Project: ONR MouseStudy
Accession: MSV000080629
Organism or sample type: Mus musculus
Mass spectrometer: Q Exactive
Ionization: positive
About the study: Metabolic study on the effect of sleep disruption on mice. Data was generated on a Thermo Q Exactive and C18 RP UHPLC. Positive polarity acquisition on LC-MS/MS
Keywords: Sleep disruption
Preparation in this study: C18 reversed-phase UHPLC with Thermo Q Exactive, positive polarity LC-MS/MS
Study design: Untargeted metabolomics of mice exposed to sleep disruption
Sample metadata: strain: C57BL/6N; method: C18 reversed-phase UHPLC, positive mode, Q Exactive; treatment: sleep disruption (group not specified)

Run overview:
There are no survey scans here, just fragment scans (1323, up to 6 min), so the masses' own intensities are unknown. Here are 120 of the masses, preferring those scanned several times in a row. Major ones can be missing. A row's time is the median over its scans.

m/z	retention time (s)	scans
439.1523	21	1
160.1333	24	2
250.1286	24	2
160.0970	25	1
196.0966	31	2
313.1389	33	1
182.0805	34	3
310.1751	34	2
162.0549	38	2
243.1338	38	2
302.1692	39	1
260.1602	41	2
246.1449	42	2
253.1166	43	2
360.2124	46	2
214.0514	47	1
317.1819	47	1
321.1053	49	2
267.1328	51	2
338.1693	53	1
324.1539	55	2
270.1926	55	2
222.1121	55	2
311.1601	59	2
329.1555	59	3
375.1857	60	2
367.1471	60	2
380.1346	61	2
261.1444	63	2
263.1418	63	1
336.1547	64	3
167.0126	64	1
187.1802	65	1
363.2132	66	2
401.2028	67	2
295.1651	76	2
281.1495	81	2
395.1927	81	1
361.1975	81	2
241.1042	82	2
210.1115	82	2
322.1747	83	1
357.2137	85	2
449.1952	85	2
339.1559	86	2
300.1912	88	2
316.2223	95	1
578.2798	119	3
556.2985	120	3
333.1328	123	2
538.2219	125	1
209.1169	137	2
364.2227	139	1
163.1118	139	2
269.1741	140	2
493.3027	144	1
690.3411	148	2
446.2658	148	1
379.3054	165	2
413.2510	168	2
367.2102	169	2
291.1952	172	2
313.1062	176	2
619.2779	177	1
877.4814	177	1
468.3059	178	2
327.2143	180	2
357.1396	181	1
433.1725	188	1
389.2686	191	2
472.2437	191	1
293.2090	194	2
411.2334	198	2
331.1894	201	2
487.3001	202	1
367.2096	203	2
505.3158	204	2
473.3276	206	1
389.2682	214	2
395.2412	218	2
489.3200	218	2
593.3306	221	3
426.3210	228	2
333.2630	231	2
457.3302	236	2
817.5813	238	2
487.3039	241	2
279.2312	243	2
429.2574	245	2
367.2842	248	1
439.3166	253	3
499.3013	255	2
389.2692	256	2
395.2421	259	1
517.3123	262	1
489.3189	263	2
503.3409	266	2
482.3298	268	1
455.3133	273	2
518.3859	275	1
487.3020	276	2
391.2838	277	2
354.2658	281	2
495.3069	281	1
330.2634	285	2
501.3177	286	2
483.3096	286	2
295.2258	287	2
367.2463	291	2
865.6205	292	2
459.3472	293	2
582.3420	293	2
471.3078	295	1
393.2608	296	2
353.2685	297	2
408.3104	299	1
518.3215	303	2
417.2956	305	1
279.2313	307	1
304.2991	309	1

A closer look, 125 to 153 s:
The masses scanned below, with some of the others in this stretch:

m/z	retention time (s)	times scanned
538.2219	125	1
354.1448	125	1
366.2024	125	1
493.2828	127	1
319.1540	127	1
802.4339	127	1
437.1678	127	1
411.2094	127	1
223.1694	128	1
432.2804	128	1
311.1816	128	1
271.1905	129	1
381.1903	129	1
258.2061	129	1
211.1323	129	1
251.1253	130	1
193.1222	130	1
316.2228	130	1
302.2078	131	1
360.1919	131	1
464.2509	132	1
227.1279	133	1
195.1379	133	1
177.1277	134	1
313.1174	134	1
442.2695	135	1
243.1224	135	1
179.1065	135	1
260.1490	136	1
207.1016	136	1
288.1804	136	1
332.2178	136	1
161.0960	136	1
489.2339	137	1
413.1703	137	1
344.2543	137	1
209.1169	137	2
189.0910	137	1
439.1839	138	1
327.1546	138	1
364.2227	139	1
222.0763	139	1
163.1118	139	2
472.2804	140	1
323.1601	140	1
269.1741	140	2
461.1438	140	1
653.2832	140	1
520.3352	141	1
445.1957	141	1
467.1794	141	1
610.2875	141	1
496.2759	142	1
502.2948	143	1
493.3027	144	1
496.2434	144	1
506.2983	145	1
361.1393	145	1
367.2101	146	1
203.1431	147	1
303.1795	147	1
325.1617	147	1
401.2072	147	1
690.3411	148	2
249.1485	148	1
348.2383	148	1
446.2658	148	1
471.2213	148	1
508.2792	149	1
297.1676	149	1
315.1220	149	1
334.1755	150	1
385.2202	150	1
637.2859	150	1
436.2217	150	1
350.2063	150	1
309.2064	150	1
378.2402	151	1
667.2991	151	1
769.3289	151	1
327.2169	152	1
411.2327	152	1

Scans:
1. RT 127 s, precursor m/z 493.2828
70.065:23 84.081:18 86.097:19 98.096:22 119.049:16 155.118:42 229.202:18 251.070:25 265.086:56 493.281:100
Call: [M+H]+ of C28H36N4O4; a weak lead is O=C1C2c3cc(ccc3OC2c2ccc(O)cc2)C2CC(O)=NCCCN1CCCCNCCCN2 or something close to it. Estimated probability 0.51.
Annotated peaks: 493.281 = C28H37N4O4+ (precursor) | 265.086 = C17H13O3+ | 251.070 = C16H11O3+ | 229.202 = C11H25N4O+ | 155.118 = C8H15N2O+ | 119.049 = C8H7O+ | 98.096 = C6H12N+ | 86.097 = C5H12N+ | 84.081 = C5H10N+ | 70.065 = C4H8N+
Chance of each structure for C28H36N4O4 [M+H]+: O=C1C2c3cc(ccc3OC2c2ccc(O)cc2)C2CC(O)=NCCCN1CCCCNCCCN2, p=0.35 | O=C1CC2NCCCNCCCCN(CCCN1)C(=O)C=Cc1ccc(O)c(c1)Oc1ccc2cc1, p=0.12 | O=C1CC2NCCCNCCCCN(CCCN1)C(=O)C1c3c(cccc32)OC1c1ccc(O)cc1, p=0.11 | O=C1CC2NCCCCNCCCN(CCCN1)C(=O)C1c3cc2ccc3OC1c1ccc(O)cc1, p=0.06 | something else, p=0.36

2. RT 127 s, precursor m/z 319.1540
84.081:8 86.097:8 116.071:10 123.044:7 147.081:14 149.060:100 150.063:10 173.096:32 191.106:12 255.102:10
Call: Best ion formula, uncertain: C18H23O5+. Estimated probability 0.70.
Annotated peaks: 255.102 = C16H15O3+ | 191.106 = C12H15O2+ | 173.096 = C12H13O+ | 149.060 = C9H9O2+ | 147.081 = C10H11O+ | 123.044 = C7H7O2+

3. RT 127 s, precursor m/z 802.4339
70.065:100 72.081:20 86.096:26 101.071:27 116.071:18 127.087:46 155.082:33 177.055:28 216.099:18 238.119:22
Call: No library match. No confident formula. Fragments with one fitting formula: 116.071 C5H10NO2+, 101.071 C4H9N2O+, 86.096 C5H12N+, 72.081 C4H10N+, 70.065 C4H8N+.

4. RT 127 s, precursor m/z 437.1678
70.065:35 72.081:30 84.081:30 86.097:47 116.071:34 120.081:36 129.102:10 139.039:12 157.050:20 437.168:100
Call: Likely formula C22H26N2O6 ([M+Na]+, ion C22H26N2NaO6+). This ion alone may not settle the call. Estimated probability 0.75.
Annotated peaks: 437.168 = C22H26N2NaO6+ (precursor) | 157.050 = C7H9O4+ | 139.039 = C7H7O3+ | 129.102 = C6H13N2O+ | 120.081 = C8H10N+ | 116.071 = C5H10NO2+ | 86.097 = C5H12N+ | 84.081 = C5H10N+ | 72.081 = C4H10N+ | 70.065 = C4H8N+

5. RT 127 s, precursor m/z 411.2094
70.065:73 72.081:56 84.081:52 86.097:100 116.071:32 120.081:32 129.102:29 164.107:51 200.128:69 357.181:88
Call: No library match. Formula candidates: C20H31N2O7+ 0.13; C18H32N2NaO7+ 0.13. Fragments with one fitting formula: 120.081 C8H10N+, 116.071 C5H10NO2+, 86.097 C5H12N+, 84.081 C5H10N+, 72.081 C4H10N+, 70.065 C4H8N+.

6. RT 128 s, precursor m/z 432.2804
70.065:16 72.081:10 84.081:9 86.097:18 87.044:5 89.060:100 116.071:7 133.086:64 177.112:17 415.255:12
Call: [M+NH4]+ of C18H38O10, probably Nonaethylene glycol, OCCOCCOCCOCCOCCOCCOCCOCCOCCO. Estimated probability 0.83. Class: Organooxygen compounds.
Annotated peaks: 415.255 = C18H39O10+ (loss of NH3) | 177.112 = C8H17O4+ | 89.060 = C4H9O2+ | 87.044 = C4H7O2+
Chance of each structure for C18H38O10 [M+NH4]+: Nonaethylene glycol, OCCOCCOCCOCCOCCOCCOCCOCCOCCO, p=0.83 | something else, p=0.17

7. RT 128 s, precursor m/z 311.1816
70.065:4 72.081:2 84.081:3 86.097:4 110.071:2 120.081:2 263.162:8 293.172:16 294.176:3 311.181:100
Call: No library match. Formula candidates: C12H27N2O7+ 0.32. Mass differences fit H2O to 293.172. Fragments with one fitting formula: 86.097 C5H12N+, 84.081 C5H10N+, 72.081 C4H10N+, 70.065 C4H8N+.

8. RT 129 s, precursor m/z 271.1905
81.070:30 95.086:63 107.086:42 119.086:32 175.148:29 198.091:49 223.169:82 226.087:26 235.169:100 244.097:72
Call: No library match. No confident formula. Mass differences fit 2 H2O to 235.169. Fragments with one fitting formula: 107.086 C8H11+, 95.086 C7H11+, 81.070 C6H9+.

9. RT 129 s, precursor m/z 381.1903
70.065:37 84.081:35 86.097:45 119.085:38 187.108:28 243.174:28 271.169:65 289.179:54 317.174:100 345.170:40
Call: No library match. No confident formula. Mass differences fit 2 H2O to 345.170, CH2O2 + H2O to 317.174. Fragments with one fitting formula: 119.085 C9H11+, 86.097 C5H12N+, 84.081 C5H10N+, 70.065 C4H8N+.

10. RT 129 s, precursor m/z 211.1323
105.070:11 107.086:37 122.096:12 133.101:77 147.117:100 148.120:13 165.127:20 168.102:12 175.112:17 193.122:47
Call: Tentatively the lipid FA 12:3;O (C12H18O3, [M+H]+). Estimated probability 0.52.
Annotated peaks: 193.122 = C12H17O2+ (loss of H2O) | 175.112 = C12H15O+ (loss of 2 H2O) | 165.127 = C11H17O+ (loss of CH2O2) | 147.117 = C11H15+ (loss of CH2O2 + H2O) | 107.086 = C8H11+ | 105.070 = C8H9+

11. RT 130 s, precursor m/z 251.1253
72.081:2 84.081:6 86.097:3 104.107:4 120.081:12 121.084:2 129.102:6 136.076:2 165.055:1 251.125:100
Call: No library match. No confident formula. Fragments with one fitting formula: 120.081 C8H10N+, 104.107 C5H14NO+, 86.097 C5H12N+, 84.081 C5H10N+, 72.081 C4H10N+.

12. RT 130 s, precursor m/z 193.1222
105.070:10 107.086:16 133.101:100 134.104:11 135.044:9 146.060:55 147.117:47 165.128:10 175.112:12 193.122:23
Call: Appears at about the same time as scan 10, and together they fit one molecule, C12H18O3, as [M+H]+ there and [M+H-H2O]+ here. Without that clue: [M+H-H2O]+ of C12H18O3, probably Jasmonic acid, CCC=CCC1C(=O)CCC1CC(=O)O. Estimated probability 0.73.
Annotated peaks: 193.122 = C12H17O2+ (precursor) | 175.112 = C12H15O+ (loss of H2O) | 165.128 = C11H17O+ (loss of CO) | 147.117 = C11H15+ (loss of CH2O2) | 135.044 = C8H7O2+ (loss of C4H10) | 107.086 = C8H11+ (loss of C4H6O2) | 105.070 = C8H9+ (loss of C4H8O2)
Chance of each structure for C12H18O3 [M+H-H2O]+: Jasmonic acid, CCC=CCC1C(=O)CCC1CC(=O)O, p=0.73 | something else, p=0.27

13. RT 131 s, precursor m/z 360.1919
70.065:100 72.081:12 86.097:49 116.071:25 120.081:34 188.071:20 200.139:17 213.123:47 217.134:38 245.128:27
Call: [M+H]+ of C19H25N3O4; a weak lead is Phe-Pro-Pro, NC(Cc1ccccc1)C(=O)N1CCCC1C(=O)N1CCCC1C(=O)O or something close to it. Estimated probability 0.69. Class: Polypeptides.
Annotated peaks: 245.128 = C14H17N2O2+ | 217.134 = C13H17N2O+ | 213.123 = C10H17N2O3+ | 200.139 = C9H18N3O2+ | 188.071 = C11H10NO2+ | 120.081 = C8H10N+ | 116.071 = C5H10NO2+ | 86.097 = C5H12N+ | 72.081 = C4H10N+ | 70.065 = C4H8N+

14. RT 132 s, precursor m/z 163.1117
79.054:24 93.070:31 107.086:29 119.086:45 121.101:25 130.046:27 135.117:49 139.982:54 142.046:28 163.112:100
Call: Composition C11H15O+; not identified further.

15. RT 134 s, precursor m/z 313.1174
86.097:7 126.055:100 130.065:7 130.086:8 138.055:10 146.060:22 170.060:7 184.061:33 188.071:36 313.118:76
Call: Tentatively Calipyridone C, Cc1cc(O)cc(=O)n1C(Cc1c[nH]c2ccccc12)C(=O)O (C17H16N2O4, [M+H]+). Estimated probability 0.51.
Annotated peaks: 313.118 = C17H17N2O4+ (precursor) | 188.071 = C11H10NO2+ | 184.061 = C8H10NO4+ | 170.060 = C11H8NO+ | 146.060 = C9H8NO+ | 138.055 = C7H8NO2+ | 130.065 = C9H8N+ | 126.055 = C6H8NO2+
Chance of each structure for C17H16N2O4 [M+H]+: Calipyridone C, Cc1cc(O)cc(=O)n1C(Cc1c[nH]c2ccccc12)C(=O)O, p=0.51 | 2-(2,6-dihydroxyanilino)-3-(1H-indol-3-yl)propanoic acid, O=C(O)C(Cc1c[nH]c2ccccc12)Nc1c(O)cccc1O, p=0.03 | something else, p=0.46

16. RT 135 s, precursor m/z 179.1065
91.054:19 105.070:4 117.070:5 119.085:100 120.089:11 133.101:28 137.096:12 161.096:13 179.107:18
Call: Likely formula C11H14O2 ([M+H]+, ion C11H15O2+). Estimated probability 0.79.
Annotated peaks: 179.107 = C11H15O2+ (precursor) | 161.096 = C11H13O+ (loss of H2O) | 137.096 = C9H13O+ (loss of C2H2O) | 119.085 = C9H11+ (loss of C2H4O2) | 117.070 = C9H9+ (loss of C2H6O2) | 105.070 = C8H9+ (loss of C3H6O2) | 91.054 = C7H7+ (loss of C4H8O2)

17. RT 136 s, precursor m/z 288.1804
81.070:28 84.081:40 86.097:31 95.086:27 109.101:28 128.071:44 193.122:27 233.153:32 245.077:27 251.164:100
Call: Best ion formula, uncertain: C14H26NO5+. Estimated probability 0.78.
Annotated peaks: 193.122 = C12H17O2+ | 109.101 = C8H13+ | 95.086 = C7H11+ | 81.070 = C6H9+

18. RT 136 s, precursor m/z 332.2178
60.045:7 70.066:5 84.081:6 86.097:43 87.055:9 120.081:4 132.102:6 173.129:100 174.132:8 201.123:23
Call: [M+H]+ of C15H29N3O5; a weak lead is Ser-Ile-Leu, CCC(C)C(NC(=O)C(N)CO)C(=O)NC(CC(C)C)C(=O)O or something close to it. Estimated probability 0.51.
Annotated peaks: 201.123 = C9H17N2O3+ | 173.129 = C8H17N2O2+ | 132.102 = C6H14NO2+ | 120.081 = C8H10N+ | 87.055 = C3H7N2O+ | 86.097 = C5H12N+ | 84.081 = C5H10N+ | 70.066 = C4H8N+ | 60.045 = C2H6NO+

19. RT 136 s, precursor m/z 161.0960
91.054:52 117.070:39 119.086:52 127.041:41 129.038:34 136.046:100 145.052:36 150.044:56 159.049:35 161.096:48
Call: Best ion formula, uncertain: C11H13O+. Some main peaks are unassigned, so the spectrum may be mixed.

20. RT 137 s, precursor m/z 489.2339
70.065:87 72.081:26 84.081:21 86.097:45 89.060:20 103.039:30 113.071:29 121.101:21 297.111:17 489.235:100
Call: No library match. Formula candidates: C24H33N4O7+ 0.20. Fragments with one fitting formula: 113.071 C5H9N2O+, 103.039 C4H7O3+, 89.060 C4H9O2+, 86.097 C5H12N+, 84.081 C5H10N+, 72.081 C4H10N+, 70.065 C4H8N+.

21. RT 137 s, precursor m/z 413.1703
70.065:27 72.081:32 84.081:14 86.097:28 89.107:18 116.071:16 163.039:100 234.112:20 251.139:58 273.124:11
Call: Tentatively Dicaffeoylputrescine, O=C(C=Cc1ccc(O)c(O)c1)NCCCCNC(=O)C=Cc1ccc(O)c(O)c1 (C22H24N2O6, [M+H]+). Estimated probability 0.56. Class: Cinnamic acids and derivatives.
Annotated peaks: 273.124 = C15H17N2O3+ | 251.139 = C13H19N2O3+ | 234.112 = C13H16NO3+ | 163.039 = C9H7O3+ | 116.071 = C5H10NO2+ | 89.107 = C4H13N2+ | 86.097 = C5H12N+ | 84.081 = C5H10N+ | 72.081 = C4H10N+ | 70.065 = C4H8N+
Chance of each structure for C22H24N2O6 [M+H]+: Dicaffeoylputrescine, O=C(C=Cc1ccc(O)c(O)c1)NCCCCNC(=O)C=Cc1ccc(O)c(O)c1, p=0.56 | NCCCCN(C(=O)C=Cc1ccc(O)c(O)c1)C(=O)C=Cc1ccc(O)c(O)c1, p=0.05 | something else, p=0.39

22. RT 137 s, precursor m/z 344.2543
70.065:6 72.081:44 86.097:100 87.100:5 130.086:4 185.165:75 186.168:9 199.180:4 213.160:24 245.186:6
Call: Likely formula C17H33N3O4 ([M+H]+, ion C17H34N3O4+). Estimated probability 0.99.
Annotated peaks: 245.186 = C12H25N2O3+ (loss of C5H9NO) | 213.160 = C11H21N2O2+ | 199.180 = C11H23N2O+ | 185.165 = C10H21N2O+ | 130.086 = C6H12NO2+ | 86.097 = C5H12N+ | 72.081 = C4H10N+ | 70.065 = C4H8N+
Chance of each structure for C17H33N3O4 [M+H]+: Val-Ile-Ile, CCC(C)C(NC(=O)C(NC(=O)C(N)C(C)C)C(C)CC)C(=O)O, p=0.06 | Val-Ile-Leu, CCC(C)C(NC(=O)C(N)C(C)C)C(=O)NC(CC(C)C)C(=O)O, p=0.04 | Val-Leu-Ile, CCC(C)C(NC(=O)C(CC(C)C)NC(=O)C(N)C(C)C)C(=O)O, p=0.03 | something else, p=0.87

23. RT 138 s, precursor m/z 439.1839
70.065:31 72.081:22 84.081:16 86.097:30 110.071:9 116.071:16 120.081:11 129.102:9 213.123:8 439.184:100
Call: Likely formula C22H28N2O6 ([M+Na]+, ion C22H28N2NaO6+). This ion alone may not settle the call. Estimated probability 0.88.
Annotated peaks: 439.184 = C22H28N2NaO6+ (precursor) | 129.102 = C6H13N2O+ | 120.081 = C8H10N+ | 116.071 = C5H10NO2+ | 86.097 = C5H12N+ | 84.081 = C5H10N+ | 72.081 = C4H10N+ | 70.065 = C4H8N+

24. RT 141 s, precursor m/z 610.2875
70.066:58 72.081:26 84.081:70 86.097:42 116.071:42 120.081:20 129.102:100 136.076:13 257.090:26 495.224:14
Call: Likely formula C31H39N5O8 ([M+H]+, ion C31H40N5O8+). Estimated probability 0.95. Class: Carboxylic acids and derivatives.
Annotated peaks: 495.224 = C26H31N4O6+ | 136.076 = C8H10NO+ | 129.102 = C6H13N2O+ | 120.081 = C8H10N+ | 116.071 = C5H10NO2+ | 86.097 = C5H12N+ | 84.081 = C5H10N+ | 72.081 = C4H10N+ | 70.066 = C4H8N+

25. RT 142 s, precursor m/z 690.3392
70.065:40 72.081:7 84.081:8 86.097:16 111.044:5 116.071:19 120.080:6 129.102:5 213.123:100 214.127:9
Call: Likely formula C30H51N5O11S ([M+H]+, ion C30H52N5O11S+). Estimated probability 0.88.
Annotated peaks: 213.123 = C10H17N2O3+ | 129.102 = C6H13N2O+ | 120.080 = C8H10N+ | 116.071 = C5H10NO2+ | 111.044 = C6H7O2+ | 86.097 = C5H12N+ | 84.081 = C5H10N+ | 72.081 = C4H10N+ | 70.065 = C4H8N+
Chance of each structure for C30H51N5O11S [M+H]+: CSCCC(NCC(=O)C(O)C(O)C(O)CO)C(=O)NC(C)C(=O)NC(CC(C)C)C(=O)N1CCCC1C(=O)N1CCCC1C(=O)O (in silico), p=0.20 | something else, p=0.80

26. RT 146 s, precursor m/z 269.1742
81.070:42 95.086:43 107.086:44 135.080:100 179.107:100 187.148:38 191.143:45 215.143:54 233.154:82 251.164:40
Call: Likely formula C15H24O4 ([M+H]+, ion C15H25O4+). Estimated probability 0.85.
Annotated peaks: 251.164 = C15H23O3+ (loss of H2O) | 233.154 = C15H21O2+ (loss of 2 H2O) | 215.143 = C15H19O+ (loss of 3 H2O) | 191.143 = C13H19O+ (loss of C2H6O3) | 187.148 = C14H19+ | 179.107 = C11H15O2+ (loss of C4H10O2) | 135.080 = C9H11O+ | 107.086 = C8H11+ | 95.086 = C7H11+ | 81.070 = C6H9+
Chance of each structure for C15H24O4 [M+H]+: Deoxydihydro-artemisinin, CC1CCC2C(C)C(O)OC3OC4(C)CCC1C32O4, p=0.10 | CC1CCC2C(C)COC3OC4(C)CCC1C32OO4, p=0.03 | something else, p=0.87

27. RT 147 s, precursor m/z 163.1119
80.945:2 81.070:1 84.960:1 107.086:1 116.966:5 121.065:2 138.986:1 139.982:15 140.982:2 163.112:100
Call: Best ion formula, uncertain: C11H15O+. This scan alone may not settle the call.

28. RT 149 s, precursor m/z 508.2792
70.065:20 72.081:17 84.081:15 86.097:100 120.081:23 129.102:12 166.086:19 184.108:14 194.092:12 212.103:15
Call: Likely formula C24H37N5O7 ([M+H]+, ion C24H38N5O7+). Estimated probability 0.98.
Annotated peaks: 212.103 = C9H14N3O3+ | 194.092 = C9H12N3O2+ | 184.108 = C8H14N3O2+ | 166.086 = C9H12NO2+ | 129.102 = C6H13N2O+ | 120.081 = C8H10N+ | 86.097 = C5H12N+ | 84.081 = C5H10N+ | 72.081 = C4H10N+ | 70.065 = C4H8N+
Chance of each structure for C24H37N5O7 [M+H]+: CC(C)CC(NC(=O)C(NC(=O)C(N)CCC(N)=O)C(C)O)C(=O)NC(Cc1ccccc1)C(=O)O (in silico), p=0.18 | something else, p=0.82

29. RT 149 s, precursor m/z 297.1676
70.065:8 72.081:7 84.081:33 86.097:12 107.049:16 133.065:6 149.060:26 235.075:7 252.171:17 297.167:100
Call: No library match. No confident formula. Fragments with one fitting formula: 86.097 C5H12N+, 84.081 C5H10N+, 72.081 C4H10N+, 70.065 C4H8N+.

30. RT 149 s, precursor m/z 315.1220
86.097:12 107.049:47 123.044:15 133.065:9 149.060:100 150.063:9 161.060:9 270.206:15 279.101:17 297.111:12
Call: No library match. No confident formula. Mass differences fit H2O to 297.111, 2 H2O to 279.101. Fragments with one fitting formula: 86.097 C5H12N+.

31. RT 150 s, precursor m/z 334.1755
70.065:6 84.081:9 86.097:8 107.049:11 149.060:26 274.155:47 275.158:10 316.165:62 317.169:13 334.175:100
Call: Likely formula C17H23N3O4 ([M+H]+, ion C17H24N3O4+). Estimated probability 0.76.
Annotated peaks: 334.175 = C17H24N3O4+ (precursor) | 316.165 = C17H22N3O3+ (loss of H2O) | 274.155 = C15H20N3O2+ (loss of C2H4O2) | 149.060 = C9H9O2+ | 107.049 = C7H7O+ | 86.097 = C5H12N+ | 84.081 = C5H10N+ | 70.065 = C4H8N+

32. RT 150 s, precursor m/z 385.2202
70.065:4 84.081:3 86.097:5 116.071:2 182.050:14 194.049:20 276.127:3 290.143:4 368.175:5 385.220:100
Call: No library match. No confident formula. Fragments with one fitting formula: 116.071 C5H10NO2+, 86.097 C5H12N+, 84.081 C5H10N+, 70.065 C4H8N+.

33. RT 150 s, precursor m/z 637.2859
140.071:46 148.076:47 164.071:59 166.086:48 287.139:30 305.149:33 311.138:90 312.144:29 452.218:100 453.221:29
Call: Best ion formula, uncertain: C33H41N4O9+. Estimated probability 0.74.
Annotated peaks: 452.218 = C25H30N3O5+ | 311.138 = C18H19N2O3+ | 305.149 = C16H21N2O4+ | 287.139 = C16H19N2O3+ | 166.086 = C9H12NO2+ | 164.071 = C9H10NO2+ | 148.076 = C9H10NO+ | 140.071 = C7H10NO2+

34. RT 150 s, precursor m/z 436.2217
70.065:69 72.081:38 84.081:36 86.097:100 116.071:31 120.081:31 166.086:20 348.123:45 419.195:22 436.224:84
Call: Likely formula C25H29N3O4 ([M+H]+, ion C25H30N3O4+). Estimated probability 0.85.
Annotated peaks: 436.224 = C25H30N3O4+ (precursor) | 419.195 = C25H27N2O4+ (loss of NH3) | 348.123 = C21H18NO4+ (loss of C4H12N2) | 166.086 = C9H12NO2+ | 120.081 = C8H10N+ | 116.071 = C5H10NO2+ | 86.097 = C5H12N+ | 84.081 = C5H10N+ | 72.081 = C4H10N+ | 70.065 = C4H8N+
Chance of each structure for C25H29N3O4 [M+H]+: Cadabicine, O=C1C=Cc2ccc(O)c(c2)Oc2ccc(cc2)C=CC(=O)NCCCNCCCCN1, p=0.22 | O=C1C=Cc2ccc(cc2)Oc2cc(ccc2O)C=CC(=O)NCCCNCCCCN1 (in silico), p=0.06 | something else, p=0.72

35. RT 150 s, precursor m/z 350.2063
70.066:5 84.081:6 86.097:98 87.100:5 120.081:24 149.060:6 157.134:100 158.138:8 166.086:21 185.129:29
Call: Likely formula C18H27N3O4 ([M+H]+, ion C18H28N3O4+). Estimated probability 0.98.
Annotated peaks: 185.129 = C9H17N2O2+ | 166.086 = C9H12NO2+ | 157.134 = C8H17N2O+ | 149.060 = C9H9O2+ | 120.081 = C8H10N+ | 86.097 = C5H12N+ | 84.081 = C5H10N+ | 70.066 = C4H8N+
Chance of each structure for C18H27N3O4 [M+H]+: Ala-Ile-Phe, CCC(C)C(NC(=O)C(C)N)C(=O)NC(Cc1ccccc1)C(=O)O, p=0.08 | Leu-Ala-Phe, CC(C)CC(N)C(=O)NC(C)C(=O)NC(Cc1ccccc1)C(=O)O, p=0.05 | something else, p=0.87

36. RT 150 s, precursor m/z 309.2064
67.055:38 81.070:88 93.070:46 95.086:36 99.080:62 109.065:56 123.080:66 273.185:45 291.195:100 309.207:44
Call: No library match. No confident formula. Mass differences fit H2O to 291.195, 2 H2O to 273.185. Fragments with one fitting formula: 95.086 C7H11+, 93.070 C7H9+, 81.070 C6H9+, 67.055 C5H7+.

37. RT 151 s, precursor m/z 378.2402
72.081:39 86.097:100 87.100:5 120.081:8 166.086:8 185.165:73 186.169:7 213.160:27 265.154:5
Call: [M+H]+ of C20H31N3O4; a weak lead is Val-Ile-Phe, CCC(C)C(NC(=O)C(N)C(C)C)C(=O)NC(Cc1ccccc1)C(=O)O or something close to it. Estimated probability 0.52.
Annotated peaks: 265.154 = C14H21N2O3+ | 213.160 = C11H21N2O2+ | 185.165 = C10H21N2O+ | 166.086 = C9H12NO2+ | 120.081 = C8H10N+ | 86.097 = C5H12N+ | 72.081 = C4H10N+

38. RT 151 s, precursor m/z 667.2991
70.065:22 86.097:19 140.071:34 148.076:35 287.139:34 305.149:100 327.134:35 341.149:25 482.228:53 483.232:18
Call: Best ion formula, uncertain: C34H43N4O10+. Estimated probability 0.52.
Annotated peaks: 482.228 = C26H32N3O6+ | 341.149 = C19H21N2O4+ | 327.134 = C18H19N2O4+ | 305.149 = C16H21N2O4+ | 287.139 = C16H19N2O3+ | 148.076 = C9H10NO+ | 140.071 = C7H10NO2+ | 86.097 = C5H12N+ | 70.065 = C4H8N+

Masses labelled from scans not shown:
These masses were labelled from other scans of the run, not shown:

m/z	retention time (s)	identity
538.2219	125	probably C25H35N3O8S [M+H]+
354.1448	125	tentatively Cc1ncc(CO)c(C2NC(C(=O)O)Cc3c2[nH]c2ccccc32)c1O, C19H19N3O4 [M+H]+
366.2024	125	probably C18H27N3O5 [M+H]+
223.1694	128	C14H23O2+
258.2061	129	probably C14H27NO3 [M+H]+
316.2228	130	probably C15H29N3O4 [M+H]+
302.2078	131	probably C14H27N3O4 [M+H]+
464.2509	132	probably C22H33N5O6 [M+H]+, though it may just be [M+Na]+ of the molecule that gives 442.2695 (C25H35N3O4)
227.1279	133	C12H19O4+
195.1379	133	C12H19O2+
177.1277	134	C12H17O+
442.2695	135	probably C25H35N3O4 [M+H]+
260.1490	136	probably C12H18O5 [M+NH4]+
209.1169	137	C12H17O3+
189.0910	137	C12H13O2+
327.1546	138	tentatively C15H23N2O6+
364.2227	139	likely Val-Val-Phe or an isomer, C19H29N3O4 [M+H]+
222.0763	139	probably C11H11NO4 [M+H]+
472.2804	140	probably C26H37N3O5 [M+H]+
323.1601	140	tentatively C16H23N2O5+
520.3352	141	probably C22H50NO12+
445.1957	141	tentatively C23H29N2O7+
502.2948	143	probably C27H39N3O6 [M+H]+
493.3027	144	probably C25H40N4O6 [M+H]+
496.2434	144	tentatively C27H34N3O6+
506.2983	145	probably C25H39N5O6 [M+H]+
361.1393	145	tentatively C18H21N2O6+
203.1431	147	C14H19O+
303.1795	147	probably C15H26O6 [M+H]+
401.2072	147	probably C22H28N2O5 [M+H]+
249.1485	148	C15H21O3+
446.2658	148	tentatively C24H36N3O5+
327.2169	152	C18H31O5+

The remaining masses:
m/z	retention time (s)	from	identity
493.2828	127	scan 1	tentatively O=C1C2c3cc(ccc3OC2c2ccc(O)cc2)C2CC(O)=NCCCN1CCCCNCCCN2 or an isomer, C28H36N4O4 [M+H]+
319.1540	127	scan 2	tentatively C18H23O5+
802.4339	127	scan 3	unlabelled
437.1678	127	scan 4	probably C22H26N2O6 [M+Na]+
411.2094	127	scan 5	unlabelled
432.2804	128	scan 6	likely Nonaethylene glycol, C18H38O10 [M+NH4]+, usually a lab contaminant
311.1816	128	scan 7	unlabelled
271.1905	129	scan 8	unlabelled
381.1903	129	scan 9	unlabelled
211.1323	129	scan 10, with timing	probably [M+H]+ of the molecule that gives 193.1222 (likely Jasmonic acid)
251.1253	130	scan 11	unlabelled
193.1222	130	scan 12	likely Jasmonic acid, C12H18O3 [M+H-H2O]+
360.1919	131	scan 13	tentatively Phe-Pro-Pro or an isomer, C19H25N3O4 [M+H]+
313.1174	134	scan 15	tentatively Calipyridone C, C17H16N2O4 [M+H]+
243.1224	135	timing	probably [M+H]+ of the molecule that gives 260.1490 (C12H18O5)
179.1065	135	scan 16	probably C11H14O2 [M+H]+
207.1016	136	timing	probably [M+H-2H2O]+ of the molecule that gives 260.1490 (C12H18O5)
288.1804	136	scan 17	tentatively C14H26NO5+
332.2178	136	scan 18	tentatively Ser-Ile-Leu or an isomer, C15H29N3O5 [M+H]+
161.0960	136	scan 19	tentatively C11H13O+ (the spectrum may be mixed)
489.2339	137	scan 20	unlabelled
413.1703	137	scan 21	tentatively Dicaffeoylputrescine, C22H24N2O6 [M+H]+
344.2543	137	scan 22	probably C17H33N3O4 [M+H]+
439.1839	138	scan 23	probably C22H28N2O6 [M+Na]+
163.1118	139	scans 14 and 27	probably C11H15O+
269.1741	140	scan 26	probably C15H24O4 [M+H]+
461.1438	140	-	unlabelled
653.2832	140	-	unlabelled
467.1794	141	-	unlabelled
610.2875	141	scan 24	probably C31H39N5O8 [M+H]+
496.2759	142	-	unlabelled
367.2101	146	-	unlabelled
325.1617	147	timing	probably [M+Na]+ of the molecule that gives 303.1795 (C15H26O6)
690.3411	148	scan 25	probably C30H51N5O11S [M+H]+
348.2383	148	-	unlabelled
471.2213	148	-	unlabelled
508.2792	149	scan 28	probably C24H37N5O7 [M+H]+
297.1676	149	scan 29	unlabelled
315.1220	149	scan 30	unlabelled
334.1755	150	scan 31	probably C17H23N3O4 [M+H]+
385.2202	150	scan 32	unlabelled
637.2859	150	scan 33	tentatively C33H41N4O9+
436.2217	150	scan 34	probably C25H29N3O4 [M+H]+
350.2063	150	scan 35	probably C18H27N3O4 [M+H]+
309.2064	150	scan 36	unlabelled
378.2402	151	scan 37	tentatively Val-Ile-Phe or an isomer, C20H31N3O4 [M+H]+
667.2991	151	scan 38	tentatively C34H43N4O10+
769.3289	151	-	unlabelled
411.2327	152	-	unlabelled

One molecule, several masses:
- At 130 s, 2 masses probably come from one molecule, likely Jasmonic acid (C12H18O3): 193.1222 [M+H-H2O]+ and 211.1323 [M+H]+.
- At 136 s, 3 masses probably come from one molecule, C12H18O5: 260.1490 [M+NH4]+, 243.1224 [M+H]+ and 207.1016 [M+H-2H2O]+.
- At 147 s, 2 masses probably come from one molecule, C15H26O6: 303.1795 [M+H]+ and 325.1617 [M+Na]+.